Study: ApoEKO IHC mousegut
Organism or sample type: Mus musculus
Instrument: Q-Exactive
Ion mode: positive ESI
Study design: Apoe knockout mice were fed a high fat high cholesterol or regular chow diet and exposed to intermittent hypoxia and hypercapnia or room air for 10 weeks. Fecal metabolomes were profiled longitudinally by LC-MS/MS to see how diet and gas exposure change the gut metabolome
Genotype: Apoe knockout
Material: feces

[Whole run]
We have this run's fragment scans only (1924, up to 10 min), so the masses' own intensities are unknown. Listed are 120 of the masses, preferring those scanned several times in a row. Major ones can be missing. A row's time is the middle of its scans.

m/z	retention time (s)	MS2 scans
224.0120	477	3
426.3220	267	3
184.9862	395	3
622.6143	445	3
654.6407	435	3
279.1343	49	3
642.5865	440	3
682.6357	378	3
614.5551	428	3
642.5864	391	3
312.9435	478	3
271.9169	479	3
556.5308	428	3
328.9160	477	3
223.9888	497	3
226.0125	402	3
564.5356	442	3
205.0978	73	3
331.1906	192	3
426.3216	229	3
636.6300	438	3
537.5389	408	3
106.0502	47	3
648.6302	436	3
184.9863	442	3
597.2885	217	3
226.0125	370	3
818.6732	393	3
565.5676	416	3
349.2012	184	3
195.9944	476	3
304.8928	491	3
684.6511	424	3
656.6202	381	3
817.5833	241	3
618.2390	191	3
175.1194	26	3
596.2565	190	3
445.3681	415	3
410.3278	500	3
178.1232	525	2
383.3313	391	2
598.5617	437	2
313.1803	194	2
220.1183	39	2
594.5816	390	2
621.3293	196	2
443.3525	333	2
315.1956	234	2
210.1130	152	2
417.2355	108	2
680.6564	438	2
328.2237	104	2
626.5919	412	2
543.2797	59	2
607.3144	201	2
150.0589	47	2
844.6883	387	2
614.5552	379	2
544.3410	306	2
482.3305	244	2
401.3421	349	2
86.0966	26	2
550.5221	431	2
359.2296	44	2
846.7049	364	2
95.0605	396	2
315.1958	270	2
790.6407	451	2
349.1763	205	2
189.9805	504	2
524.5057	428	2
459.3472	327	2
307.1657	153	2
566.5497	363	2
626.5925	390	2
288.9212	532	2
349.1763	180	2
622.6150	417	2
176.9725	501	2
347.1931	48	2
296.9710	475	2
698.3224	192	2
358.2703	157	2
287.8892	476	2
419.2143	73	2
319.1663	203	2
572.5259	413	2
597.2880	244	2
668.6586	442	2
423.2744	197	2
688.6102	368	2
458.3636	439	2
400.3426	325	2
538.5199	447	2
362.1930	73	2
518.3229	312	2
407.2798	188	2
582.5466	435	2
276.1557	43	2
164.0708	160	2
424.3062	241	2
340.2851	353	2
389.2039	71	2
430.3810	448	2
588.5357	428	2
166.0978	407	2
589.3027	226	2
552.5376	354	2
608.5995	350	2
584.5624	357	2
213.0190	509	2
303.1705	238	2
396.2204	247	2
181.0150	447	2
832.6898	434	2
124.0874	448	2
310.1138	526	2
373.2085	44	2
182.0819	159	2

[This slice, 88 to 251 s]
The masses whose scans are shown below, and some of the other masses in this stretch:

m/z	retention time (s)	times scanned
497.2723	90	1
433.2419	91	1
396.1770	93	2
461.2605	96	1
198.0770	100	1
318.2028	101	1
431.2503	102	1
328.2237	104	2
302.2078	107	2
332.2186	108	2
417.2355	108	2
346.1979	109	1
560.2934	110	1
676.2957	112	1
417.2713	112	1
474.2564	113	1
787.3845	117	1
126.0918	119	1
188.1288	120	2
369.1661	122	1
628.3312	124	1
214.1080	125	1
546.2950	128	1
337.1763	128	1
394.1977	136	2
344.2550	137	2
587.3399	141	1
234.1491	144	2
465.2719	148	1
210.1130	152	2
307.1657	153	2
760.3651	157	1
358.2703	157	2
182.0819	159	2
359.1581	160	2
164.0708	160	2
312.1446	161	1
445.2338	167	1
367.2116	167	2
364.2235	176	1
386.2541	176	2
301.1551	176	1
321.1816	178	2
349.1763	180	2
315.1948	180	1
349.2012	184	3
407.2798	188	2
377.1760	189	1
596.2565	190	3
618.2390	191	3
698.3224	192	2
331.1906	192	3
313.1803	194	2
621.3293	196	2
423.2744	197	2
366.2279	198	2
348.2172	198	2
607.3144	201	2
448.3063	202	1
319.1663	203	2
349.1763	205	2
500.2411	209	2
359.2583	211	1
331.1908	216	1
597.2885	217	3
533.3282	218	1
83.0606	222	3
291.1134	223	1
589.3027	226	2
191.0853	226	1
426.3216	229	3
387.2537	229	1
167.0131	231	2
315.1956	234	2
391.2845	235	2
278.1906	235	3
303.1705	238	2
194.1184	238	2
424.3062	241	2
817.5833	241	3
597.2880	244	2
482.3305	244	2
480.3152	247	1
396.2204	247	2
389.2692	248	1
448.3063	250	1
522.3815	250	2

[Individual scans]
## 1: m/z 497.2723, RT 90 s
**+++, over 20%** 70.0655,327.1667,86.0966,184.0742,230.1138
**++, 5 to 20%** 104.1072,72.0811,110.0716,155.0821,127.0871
C22H37N6O7+; most likely C22H36N6O7 as [M+H]+. No structure assigned.
Peak formulas, by exact mass:
  70.0655 C4H8N+
  72.0811 C4H10N+
  86.0966 C5H12N+
  104.1072 C5H14NO+
  110.0716 C5H8N3+
  127.0871 C6H11N2O+
  155.0821 C7H11N2O2+
  230.1138 C9H16N3O4+
  327.1667 C14H23N4O5+

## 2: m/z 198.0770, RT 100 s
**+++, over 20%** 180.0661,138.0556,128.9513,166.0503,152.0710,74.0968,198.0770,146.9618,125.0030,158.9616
Losses from the precursor: H2O to 180.0661, CH4O to 166.0503, CH2O2 to 152.0710, C2H4O2 to 138.0556. Fragments with one fitting formula: 152.0710 C8H10NO2+, 138.0556 C7H8NO2+.

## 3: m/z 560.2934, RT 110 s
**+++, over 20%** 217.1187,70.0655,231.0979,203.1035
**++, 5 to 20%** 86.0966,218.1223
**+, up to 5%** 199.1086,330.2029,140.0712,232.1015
C24H42N5O10+; most likely C24H41N5O10 as [M+H]+. No structure assigned.
Candidates for C24H41N5O10 [M+H]+, with the chance of each:
  20% CCC(C)C(NC(=O)C(CCC(=O)O)NC(=O)C(N)C(C)O)C(=O)N1CCCC1C(=O)NC(C(=O)O)C(C)O (in silico)
  80% none of these
Peak formulas, by exact mass:
  70.0655 C4H8N+
  86.0966 C5H12N+
  199.1086 C9H15N2O3+
  203.1035 C8H15N2O4+
  217.1187 C9H17N2O4+
  231.0979 C9H15N2O5+

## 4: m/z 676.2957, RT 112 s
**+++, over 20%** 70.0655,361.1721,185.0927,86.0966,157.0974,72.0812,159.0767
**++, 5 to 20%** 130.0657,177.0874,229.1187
C30H42N7O11+; most likely C30H41N7O11 as [M+H]+. No structure assigned.
Peak formulas, by exact mass:
  70.0655 C4H8N+
  72.0812 C4H10N+
  86.0966 C5H12N+
  130.0657 C9H8N+
  157.0974 C7H13N2O2+
  159.0767 C6H11N2O3+
  177.0874 C6H13N2O4+
  185.0927 C8H13N2O3+
  229.1187 C10H17N2O4+

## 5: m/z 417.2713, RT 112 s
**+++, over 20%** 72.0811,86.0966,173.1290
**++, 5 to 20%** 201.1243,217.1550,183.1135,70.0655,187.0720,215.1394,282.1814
C19H37N4O6+; most likely C19H36N4O6 as [M+H]+. No structure assigned.
Peak formulas, by exact mass:
  70.0655 C4H8N+
  72.0811 C4H10N+
  86.0966 C5H12N+
  173.1290 C8H17N2O2+
  183.1135 C9H15N2O2+
  187.0720 C7H11N2O4+
  201.1243 C9H17N2O3+
  215.1394 C10H19N2O3+
  217.1550 C10H21N2O3+
  282.1814 C14H24N3O3+

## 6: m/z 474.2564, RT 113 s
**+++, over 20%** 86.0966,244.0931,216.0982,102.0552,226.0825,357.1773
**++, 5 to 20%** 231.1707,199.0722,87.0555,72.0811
C20H36N5O8+; most likely C20H35N5O8 as [M+H]+. No structure assigned.
Candidates for C20H35N5O8 [M+H]+, with the chance of each:
  10% CC(C)CC(NC(=O)C(CCC(=O)O)NC(=O)C(N)CC(N)=O)C(=O)NC(C(=O)O)C(C)C (in silico)
  3% CCC(C)C(NC(=O)C(CCC(=O)O)NC(=O)C(N)CC(N)=O)C(=O)NC(C(=O)O)C(C)C (in silico)
  87% none of these
Peak formulas, by exact mass:
  72.0811 C4H10N+
  86.0966 C5H12N+
  87.0555 C3H7N2O+
  102.0552 C4H8NO2+
  199.0722 C8H11N2O4+
  216.0982 C8H14N3O4+
  226.0825 C9H12N3O4+
  231.1707 C11H23N2O3+
  244.0931 C9H14N3O5+
  357.1773 C15H25N4O6+

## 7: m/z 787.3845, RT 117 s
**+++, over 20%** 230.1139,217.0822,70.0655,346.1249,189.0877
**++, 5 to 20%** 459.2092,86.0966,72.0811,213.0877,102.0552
C33H55N8O14+; most likely C33H54N8O14 as [M+H]+. No structure assigned.
Candidates for C33H54N8O14 [M+H]+, with the chance of each:
  11% CCC(C)C(NC(=O)C(CCC(=O)O)NC(=O)C(CCC(=O)O)NC(=O)C(N)CO)C(=O)NC(C(=O)N1CCCC1C(=O)NC(CC(N)=O)C(=O)O)C(C)C (in silico)
  89% none of these
Peak formulas, by exact mass:
  70.0655 C4H8N+
  72.0811 C4H10N+
  86.0966 C5H12N+
  102.0552 C4H8NO2+
  189.0877 C7H13N2O4+
  213.0877 C9H13N2O4+
  217.0822 C8H13N2O5+
  230.1139 C9H16N3O4+

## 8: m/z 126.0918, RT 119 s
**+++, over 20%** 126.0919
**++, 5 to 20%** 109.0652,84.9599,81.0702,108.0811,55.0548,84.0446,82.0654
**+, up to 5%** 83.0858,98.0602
C7H12NO+; most likely C7H11NO as [M+H]+. No structure assigned.
Peak formulas, by exact mass:
  55.0548 C4H7+ loss of C3H5NO
  81.0702 C6H9+ loss of CH3NO
  82.0654 C5H8N+ loss of C2H4O
  83.0858 C6H11+ loss of HNCO
  84.0446 C4H6NO+ loss of C3H6
  98.0602 C5H8NO+ loss of C2H4
  108.0811 C7H10N+ loss of H2O
  109.0652 C7H9O+ loss of NH3
  126.0919 C7H12NO+ (precursor)

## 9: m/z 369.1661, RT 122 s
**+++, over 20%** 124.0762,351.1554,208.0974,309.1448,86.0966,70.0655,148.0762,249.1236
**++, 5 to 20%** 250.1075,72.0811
Tentative composition C17H25N2O7+.
Peak formulas, by exact mass:
  70.0655 C4H8N+
  72.0811 C4H10N+
  86.0966 C5H12N+
  124.0762 C7H10NO+
  148.0762 C9H10NO+
  208.0974 C11H14NO3+
  249.1236 C13H17N2O3+
  250.1075 C13H16NO4+
  309.1448 C15H21N2O5+ loss of C2H4O2
  351.1554 C17H23N2O6+ loss of H2O

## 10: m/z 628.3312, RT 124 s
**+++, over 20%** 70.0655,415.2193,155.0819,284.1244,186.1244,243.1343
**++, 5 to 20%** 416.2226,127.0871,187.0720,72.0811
C27H46N7O10+; most likely C27H45N7O10 as [M+H]+. No structure assigned. Class: Carboxylic acids and derivatives.
Peak formulas, by exact mass:
  70.0655 C4H8N+
  72.0811 C4H10N+
  127.0871 C6H11N2O+
  155.0819 C7H11N2O2+
  186.1244 C8H16N3O2+
  187.0720 C7H11N2O4+
  243.1343 C11H19N2O4+
  284.1244 C12H18N3O5+
  415.2193 C18H31N4O7+

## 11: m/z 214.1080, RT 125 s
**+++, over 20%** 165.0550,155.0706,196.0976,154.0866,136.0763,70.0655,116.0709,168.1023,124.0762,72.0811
Ion formula C10H16NO4+; adduct and structure open.
Peak formulas, by exact mass:
  70.0655 C4H8N+
  72.0811 C4H10N+
  116.0709 C5H10NO2+ loss of C5H6O2
  124.0762 C7H10NO+ loss of C3H6O3
  136.0763 C8H10NO+ loss of C2H6O3
  154.0866 C8H12NO2+ loss of C2H4O2
  155.0706 C8H11O3+ loss of C2H5NO
  165.0550 C9H9O3+
  168.1023 C9H14NO2+ loss of CH2O2
  196.0976 C10H14NO3+ loss of H2O

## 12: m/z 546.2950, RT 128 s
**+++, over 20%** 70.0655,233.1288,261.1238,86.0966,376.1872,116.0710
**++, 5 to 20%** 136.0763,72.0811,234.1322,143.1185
[M+H]+ of C27H39N5O7; a weak lead is CC(N)C(=O)NC(C(=O)N1CCCC1C(=O)NC(Cc1ccc(O)cc1)C(=O)N1CCCC1C(=O)O)C(C)C or something close to it.
Peak formulas, by exact mass:
  70.0655 C4H8N+
  72.0811 C4H10N+
  86.0966 C5H12N+
  116.0710 C5H10NO2+
  136.0763 C8H10NO+
  143.1185 C7H15N2O+
  233.1288 C13H17N2O2+
  261.1238 C14H17N2O3+
  376.1872 C19H26N3O5+

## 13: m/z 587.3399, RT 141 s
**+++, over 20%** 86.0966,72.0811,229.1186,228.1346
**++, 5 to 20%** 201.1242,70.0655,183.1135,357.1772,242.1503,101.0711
Tentative composition C26H47N6O9+.
Peak formulas, by exact mass:
  70.0655 C4H8N+
  72.0811 C4H10N+
  86.0966 C5H12N+
  101.0711 C4H9N2O+
  183.1135 C9H15N2O2+
  201.1242 C9H17N2O3+
  228.1346 C10H18N3O3+
  229.1186 C10H17N2O4+
  242.1503 C11H20N3O3+
  357.1772 C15H25N4O6+

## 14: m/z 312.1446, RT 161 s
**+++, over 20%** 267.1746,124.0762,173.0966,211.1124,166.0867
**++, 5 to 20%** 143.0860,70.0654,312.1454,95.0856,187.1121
Ion formula C15H22NO6+; adduct and structure open. A better scan would help confirm this.
Candidates for C15H21NO6 [M+H]+, with the chance of each:
  13% Domoic acid, CC(=CC=CC(C)C(=O)O)C1CNC(C(=O)O)C1CC(=O)O
  87% none of these
Peak formulas, by exact mass:
  70.0654 C4H8N+
  95.0856 C7H11+
  124.0762 C7H10NO+
  143.0860 C11H11+
  166.0867 C9H12NO2+
  173.0966 C12H13O+
  187.1121 C13H15O+
  312.1454 C15H22NO6+ (precursor)

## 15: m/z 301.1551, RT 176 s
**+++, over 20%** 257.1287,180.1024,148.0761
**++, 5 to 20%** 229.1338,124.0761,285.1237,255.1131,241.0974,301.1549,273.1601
C17H21N2O3+; most likely C17H20N2O3 as [M+H]+. No structure assigned.
Peak formulas, by exact mass:
  124.0761 C7H10NO+
  148.0761 C9H10NO+
  180.1024 C10H14NO2+
  229.1338 C14H17N2O+ loss of C3H4O2
  241.0974 C14H13N2O2+ loss of C3H8O
  255.1131 C15H15N2O2+ loss of C2H6O
  257.1287 C15H17N2O2+ loss of C2H4O
  273.1601 C16H21N2O2+ loss of CO
  285.1237 C16H17N2O3+ loss of CH4
  301.1549 C17H21N2O3+ (precursor)

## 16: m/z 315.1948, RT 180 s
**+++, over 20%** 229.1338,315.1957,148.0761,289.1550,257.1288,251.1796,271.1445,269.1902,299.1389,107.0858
Ion formula C20H27O3+; adduct and structure open.
Peak formulas, by exact mass:
  107.0858 C8H11+
  251.1796 C19H23+ loss of CH2O2 + H2O
  269.1902 C19H25O+ loss of CH2O2
  315.1957 C20H27O3+ (precursor)

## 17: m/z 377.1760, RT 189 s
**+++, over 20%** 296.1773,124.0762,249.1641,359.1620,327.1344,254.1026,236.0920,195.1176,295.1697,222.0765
Fragments with one fitting formula: 124.0762 C7H10NO+.

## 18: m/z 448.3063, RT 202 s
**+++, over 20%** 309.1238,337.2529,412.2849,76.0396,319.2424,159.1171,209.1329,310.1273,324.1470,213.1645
[M+H-H2O]+ of C26H43NO6; best candidate, uncertain: glycocholic acid, CC(CCC(=O)NCC(=O)O)C1CCC2C3C(O)CC4CC(O)CCC4(C)C3CC(O)C12C.
Candidates for C26H43NO6 [M+H-H2O]+, with the chance of each:
  59% glycocholic acid, CC(CCC(=O)NCC(=O)O)C1CCC2C3C(O)CC4CC(O)CCC4(C)C3CC(O)C12C
  5% CC(CCC(=O)NCC(=O)O)C1CCC2C3(O)CCC4CC(O)CCC4(C)C3CC(O)C12C
  36% none of these
Peak formulas, by exact mass:
  76.0396 C2H6NO2+
  159.1171 C12H15+
  209.1329 C16H17+
  213.1645 C16H21+
  319.2424 C24H31+
  337.2529 C24H33O+
  412.2849 C26H38NO3+ loss of 2 H2O

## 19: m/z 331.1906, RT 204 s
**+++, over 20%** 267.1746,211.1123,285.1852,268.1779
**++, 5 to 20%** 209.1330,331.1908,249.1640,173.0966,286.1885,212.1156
Ion formula C20H27O4+; adduct and structure open.
Peak formulas, by exact mass:
  173.0966 C12H13O+
  209.1330 C16H17+
  211.1123 C15H15O+
  249.1640 C19H21+
  267.1746 C19H23O+ loss of CH2O2 + H2O
  285.1852 C19H25O2+ loss of CH2O2
  331.1908 C20H27O4+ (precursor)

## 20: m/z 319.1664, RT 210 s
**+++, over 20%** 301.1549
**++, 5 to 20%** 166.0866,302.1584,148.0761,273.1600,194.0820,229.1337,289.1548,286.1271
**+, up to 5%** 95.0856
Tentative composition C17H23N2O4+. Another ion of the same compound would help confirm this.
Peak formulas, by exact mass:
  95.0856 C7H11+
  148.0761 C9H10NO+
  166.0866 C9H12NO2+
  194.0820 C10H12NO3+
  229.1337 C14H17N2O+ loss of C3H6O3
  273.1600 C16H21N2O2+ loss of CH2O2
  289.1548 C16H21N2O3+ loss of CH2O
  301.1549 C17H21N2O3+ loss of H2O

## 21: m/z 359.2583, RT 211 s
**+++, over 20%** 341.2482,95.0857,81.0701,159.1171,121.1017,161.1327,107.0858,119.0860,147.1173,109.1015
Losses from the precursor: H2O to 341.2482. Fragments with one fitting formula: 161.1327 C12H17+, 159.1171 C12H15+, 147.1173 C11H15+, 121.1017 C9H13+, 119.0860 C9H11+, 109.1015 C8H13+, 107.0858 C8H11+, 95.0857 C7H11+, 81.0701 C6H9+.

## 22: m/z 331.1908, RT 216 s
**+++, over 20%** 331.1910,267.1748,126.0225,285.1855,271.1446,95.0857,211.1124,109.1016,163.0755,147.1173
Ion formula C20H27O4+; adduct and structure open.
Peak formulas, by exact mass:
  95.0857 C7H11+
  109.1016 C8H13+
  147.1173 C11H15+
  163.0755 C10H11O2+
  211.1124 C15H15O+
  267.1748 C19H23O+ loss of CH2O2 + H2O
  285.1855 C19H25O2+ loss of CH2O2
  331.1910 C20H27O4+ (precursor)

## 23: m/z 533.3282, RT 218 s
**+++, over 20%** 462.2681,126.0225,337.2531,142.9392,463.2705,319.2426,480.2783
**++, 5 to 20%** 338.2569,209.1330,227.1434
Formula C26H45NO7S, ion [M+NH4]+. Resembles Taurocholic acid (CC(CCC(O)=NCCS(=O)(=O)O)C1CCC2C3C(O)CC4CC(O)CCC4(C)C3CC(O)C12C) but not peak for peak; possibly an isomer.
Peak formulas, by exact mass:
  126.0225 C2H8NO3S+
  227.1434 C16H19O+
  462.2681 C26H40NO4S+
  480.2783 C26H42NO5S+ loss of 2 H2O + NH3

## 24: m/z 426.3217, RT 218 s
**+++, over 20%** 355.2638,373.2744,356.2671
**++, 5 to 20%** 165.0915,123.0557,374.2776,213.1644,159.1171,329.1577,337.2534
Level 3: C24H40O5 | [M+NH4]+ | cholic acid or isomer | CC(CCC(=O)O)C1CCC2C3C(O)CC4CC(O)CCC4(C)C3CC(O)C12C.
Peak formulas, by exact mass:
  159.1171 C12H15+
  213.1644 C16H21+
  337.2534 C24H33O+
  355.2638 C24H35O2+
  373.2744 C24H37O3+ loss of 2 H2O + NH3

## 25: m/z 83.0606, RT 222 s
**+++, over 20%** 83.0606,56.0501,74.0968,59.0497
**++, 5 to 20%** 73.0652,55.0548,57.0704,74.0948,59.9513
[M+H]+ of C4H6N2, probably Fomepizole, Cc1cn[nH]c1.

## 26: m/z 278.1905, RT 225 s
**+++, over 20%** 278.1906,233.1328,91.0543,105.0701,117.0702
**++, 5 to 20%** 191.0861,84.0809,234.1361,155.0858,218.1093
[M+H]+, C20H23N, CN(C)CCC=C1c2ccccc2CCc2ccccc21, Amitriptyline [level 2].
Peak formulas, by exact mass:
  84.0809 C5H10N+
  91.0543 C7H7+ benzyl/tropylium
  105.0701 C8H9+
  117.0702 C9H9+
  155.0858 C12H11+
  191.0861 C15H11+ loss of C5H13N
  218.1093 C17H14+•
  233.1328 C18H17+ loss of C2H7N
  278.1906 C20H24N+ (precursor)

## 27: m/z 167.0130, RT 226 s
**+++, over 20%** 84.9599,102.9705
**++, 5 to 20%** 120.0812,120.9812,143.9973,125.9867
Reads as calcium adduct ion (CaC5H7N2O2+).

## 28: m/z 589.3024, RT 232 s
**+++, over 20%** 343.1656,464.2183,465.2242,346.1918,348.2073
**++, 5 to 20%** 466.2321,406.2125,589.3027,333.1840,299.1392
C33H41N4O6+; most likely C33H40N4O6 as [M+H]+. No structure assigned.
Candidates for C33H40N4O6 [M+H]+, with the chance of each:
  50% C=CC1=C(C)C(CC2=NC(=Cc3[nH]c(CC4NC(=O)C(C)=C4CC)c(C)c3CCC(=O)O)C(CCC(=O)O)=C2C)NC1=O
  50% none of these
Peak formulas, by exact mass:
  299.1392 C17H19N2O3+
  333.1840 C21H23N3O+•
  343.1656 C19H23N2O4+
  346.1918 C22H24N3O+
  348.2073 C22H26N3O+
  406.2125 C24H28N3O3+
  464.2183 C26H30N3O5+
  589.3027 C33H41N4O6+ (precursor)

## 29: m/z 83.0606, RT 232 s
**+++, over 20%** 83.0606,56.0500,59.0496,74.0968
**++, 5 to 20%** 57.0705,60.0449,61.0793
[M+H]+ of C4H6N2; best candidate, uncertain: Fomepizole, Cc1cn[nH]c1.

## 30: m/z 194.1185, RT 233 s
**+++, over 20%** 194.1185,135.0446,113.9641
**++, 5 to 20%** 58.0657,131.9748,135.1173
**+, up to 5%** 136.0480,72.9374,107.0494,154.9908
Ion formula C11H16NO2+; adduct and structure open.
Peak formulas, by exact mass:
  58.0657 C3H8N+
  107.0494 C7H7O+ loss of C4H9NO
  135.0446 C8H7O2+ loss of C3H9N
  135.1173 C10H15+ loss of CHNO2
  194.1185 C11H16NO2+ (precursor)

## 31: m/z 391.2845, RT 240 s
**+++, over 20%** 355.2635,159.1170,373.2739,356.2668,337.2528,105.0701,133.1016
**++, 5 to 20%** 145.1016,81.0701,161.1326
Ion formula C24H39O4+; adduct and structure open.
Peak formulas, by exact mass:
  81.0701 C6H9+
  105.0701 C8H9+
  133.1016 C10H13+
  145.1016 C11H13+
  159.1170 C12H15+
  161.1326 C12H17+
  337.2528 C24H33O+ loss of 3 H2O
  355.2635 C24H35O2+ loss of 2 H2O
  373.2739 C24H37O3+ loss of H2O

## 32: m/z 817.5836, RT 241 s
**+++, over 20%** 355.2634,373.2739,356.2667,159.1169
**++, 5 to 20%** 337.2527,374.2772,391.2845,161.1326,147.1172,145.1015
Ion formula C48H81O10+; adduct and structure open.
Peak formulas, by exact mass:
  145.1015 C11H13+
  147.1172 C11H15+
  159.1169 C12H15+
  161.1326 C12H17+
  337.2527 C24H33O+
  355.2634 C24H35O2+
  373.2739 C24H37O3+
  391.2845 C24H39O4+

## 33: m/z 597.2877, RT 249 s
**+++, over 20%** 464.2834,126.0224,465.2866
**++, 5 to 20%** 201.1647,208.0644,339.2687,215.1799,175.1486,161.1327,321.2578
[M+NH4]+ of C26H45NO9S2: Taurochenodeoxycholic acid 3-sulfate, CC(CCC(=O)NCCS(=O)(=O)O)C1CCC2C3C(O)CC4CC(OS(=O)(=O)O)CCC4(C)C3CCC12C, or an isomer much like it.
Candidates for C26H45NO9S2 [M+NH4]+, with the chance of each:
  38% Taurochenodeoxycholic acid 3-sulfate, CC(CCC(=O)NCCS(=O)(=O)O)C1CCC2C3C(O)CC4CC(OS(=O)(=O)O)CCC4(C)C3CCC12C
  12% Taurochenodeoxycholic acid 7-sulfate, CC(CCC(=O)NCCS(=O)(=O)O)C1CCC2C3C(OS(=O)(=O)O)CC4CC(O)CCC4(C)C3CCC12C
  9% taurodeoxycholic acid 3-sulfate, CC(CCC(=O)NCCS(=O)(=O)O)C1CCC2C3CCC4CC(OS(=O)(=O)O)CCC4(C)C3CC(O)C12C
  41% none of these
Peak formulas, by exact mass:
  126.0224 C2H8NO3S+
  161.1327 C12H17+
  175.1486 C13H19+
  201.1647 C15H21+
  208.0644 C7H14NO4S+
  215.1799 C16H23+
  339.2687 C24H35O+

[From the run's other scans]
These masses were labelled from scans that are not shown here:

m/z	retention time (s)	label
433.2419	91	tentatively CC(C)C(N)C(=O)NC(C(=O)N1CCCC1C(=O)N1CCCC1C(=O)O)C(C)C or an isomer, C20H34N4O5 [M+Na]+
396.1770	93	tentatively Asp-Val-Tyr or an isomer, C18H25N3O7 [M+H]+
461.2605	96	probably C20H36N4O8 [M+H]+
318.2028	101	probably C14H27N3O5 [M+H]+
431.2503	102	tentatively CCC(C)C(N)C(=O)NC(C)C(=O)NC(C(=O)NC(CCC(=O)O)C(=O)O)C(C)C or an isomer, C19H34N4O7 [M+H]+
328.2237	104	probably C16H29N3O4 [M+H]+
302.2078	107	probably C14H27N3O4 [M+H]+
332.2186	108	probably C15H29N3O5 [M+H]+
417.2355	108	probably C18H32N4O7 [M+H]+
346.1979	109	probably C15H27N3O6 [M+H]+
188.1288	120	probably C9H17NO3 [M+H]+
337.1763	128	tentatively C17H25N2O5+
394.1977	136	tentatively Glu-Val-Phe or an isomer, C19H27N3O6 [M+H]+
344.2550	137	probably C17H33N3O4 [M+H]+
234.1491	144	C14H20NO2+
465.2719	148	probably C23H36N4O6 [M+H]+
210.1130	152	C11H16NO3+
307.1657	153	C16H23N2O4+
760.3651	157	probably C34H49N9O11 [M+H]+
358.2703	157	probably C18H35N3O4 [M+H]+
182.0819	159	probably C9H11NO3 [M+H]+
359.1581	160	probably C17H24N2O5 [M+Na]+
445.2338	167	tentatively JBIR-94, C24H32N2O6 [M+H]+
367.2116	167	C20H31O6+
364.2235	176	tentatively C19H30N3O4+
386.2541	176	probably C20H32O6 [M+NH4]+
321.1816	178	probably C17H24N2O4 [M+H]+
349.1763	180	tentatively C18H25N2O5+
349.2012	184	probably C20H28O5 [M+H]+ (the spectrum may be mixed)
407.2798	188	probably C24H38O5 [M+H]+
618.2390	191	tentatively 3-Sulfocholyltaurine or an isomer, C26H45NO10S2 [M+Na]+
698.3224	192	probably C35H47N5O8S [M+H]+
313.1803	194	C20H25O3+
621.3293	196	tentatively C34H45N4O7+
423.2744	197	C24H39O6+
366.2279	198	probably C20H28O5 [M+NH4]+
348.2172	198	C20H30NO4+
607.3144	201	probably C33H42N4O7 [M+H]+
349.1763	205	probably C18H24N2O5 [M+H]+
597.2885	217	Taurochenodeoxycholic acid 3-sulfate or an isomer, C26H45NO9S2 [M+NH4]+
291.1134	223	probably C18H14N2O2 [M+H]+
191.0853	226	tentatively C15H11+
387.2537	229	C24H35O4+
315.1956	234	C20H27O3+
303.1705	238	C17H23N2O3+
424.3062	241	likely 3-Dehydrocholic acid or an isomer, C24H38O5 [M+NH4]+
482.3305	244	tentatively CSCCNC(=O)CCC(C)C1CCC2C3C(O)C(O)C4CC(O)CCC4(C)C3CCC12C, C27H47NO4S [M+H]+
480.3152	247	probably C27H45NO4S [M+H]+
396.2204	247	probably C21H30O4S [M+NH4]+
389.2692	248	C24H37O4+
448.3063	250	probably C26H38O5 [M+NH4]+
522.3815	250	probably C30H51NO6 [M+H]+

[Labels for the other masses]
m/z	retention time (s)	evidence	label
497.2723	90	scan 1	probably C22H36N6O7 [M+H]+
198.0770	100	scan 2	unlabelled
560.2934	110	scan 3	probably C24H41N5O10 [M+H]+
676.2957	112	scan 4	probably C30H41N7O11 [M+H]+
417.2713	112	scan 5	probably C19H36N4O6 [M+H]+
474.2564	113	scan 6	probably C20H35N5O8 [M+H]+
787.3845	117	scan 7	probably C33H54N8O14 [M+H]+
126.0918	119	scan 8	probably C7H11NO [M+H]+
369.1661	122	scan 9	tentatively C17H25N2O7+
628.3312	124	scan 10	probably C27H45N7O10 [M+H]+
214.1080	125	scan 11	C10H16NO4+
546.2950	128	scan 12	tentatively CC(N)C(=O)NC(C(=O)N1CCCC1C(=O)NC(Cc1ccc(O)cc1)C(=O)N1CCCC1C(=O)O)C(C)C or an isomer, C27H39N5O7 [M+H]+
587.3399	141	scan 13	tentatively C26H47N6O9+
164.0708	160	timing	probably [M+H-H2O]+ of the molecule that gives 182.0819 (C9H11NO3)
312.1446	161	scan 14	probably C15H22NO6+
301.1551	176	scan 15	probably C17H20N2O3 [M+H]+
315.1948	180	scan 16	C20H27O3+
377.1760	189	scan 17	unlabelled
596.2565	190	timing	probably [M+H]+ of the molecule that gives 618.2390 (tentatively 3-Sulfocholyltaurine or an isomer)
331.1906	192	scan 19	C20H27O4+
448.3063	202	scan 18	tentatively glycocholic acid, C26H43NO6 [M+H-H2O]+
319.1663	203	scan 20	tentatively C17H23N2O4+
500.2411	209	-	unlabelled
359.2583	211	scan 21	unlabelled
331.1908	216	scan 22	C20H27O4+
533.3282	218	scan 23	tentatively Taurocholic acid or an isomer, C26H45NO7S [M+NH4]+
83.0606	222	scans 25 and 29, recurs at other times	likely Fomepizole, C4H6N2 [M+H]+ (perhaps background, or a peak's tail)
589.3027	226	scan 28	probably C33H40N4O6 [M+H]+
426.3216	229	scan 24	tentatively cholic acid or an isomer, C24H40O5 [M+NH4]+
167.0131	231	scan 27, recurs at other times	probably a calcium adduct ion (perhaps background, or a peak's tail)
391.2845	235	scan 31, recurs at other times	C24H39O4+ (perhaps background, or a peak's tail)
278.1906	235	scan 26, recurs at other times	putatively Amitriptyline, C20H23N [M+H]+ (perhaps background, or a peak's tail)
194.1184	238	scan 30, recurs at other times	C11H16NO2+ (perhaps background, or a peak's tail)
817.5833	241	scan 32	C48H81O10+
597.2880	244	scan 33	Taurochenodeoxycholic acid 3-sulfate or an isomer, C26H45NO9S2 [M+NH4]+

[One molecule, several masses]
- At 159 s, 2 masses probably come from one molecule, C9H11NO3: 182.0819 [M+H]+ and 164.0708 [M+H-H2O]+.
- At 191 s, 2 masses probably come from one molecule, tentatively 3-Sulfocholyltaurine or an isomer (C26H45NO10S2): 618.2390 [M+Na]+ and 596.2565 [M+H]+.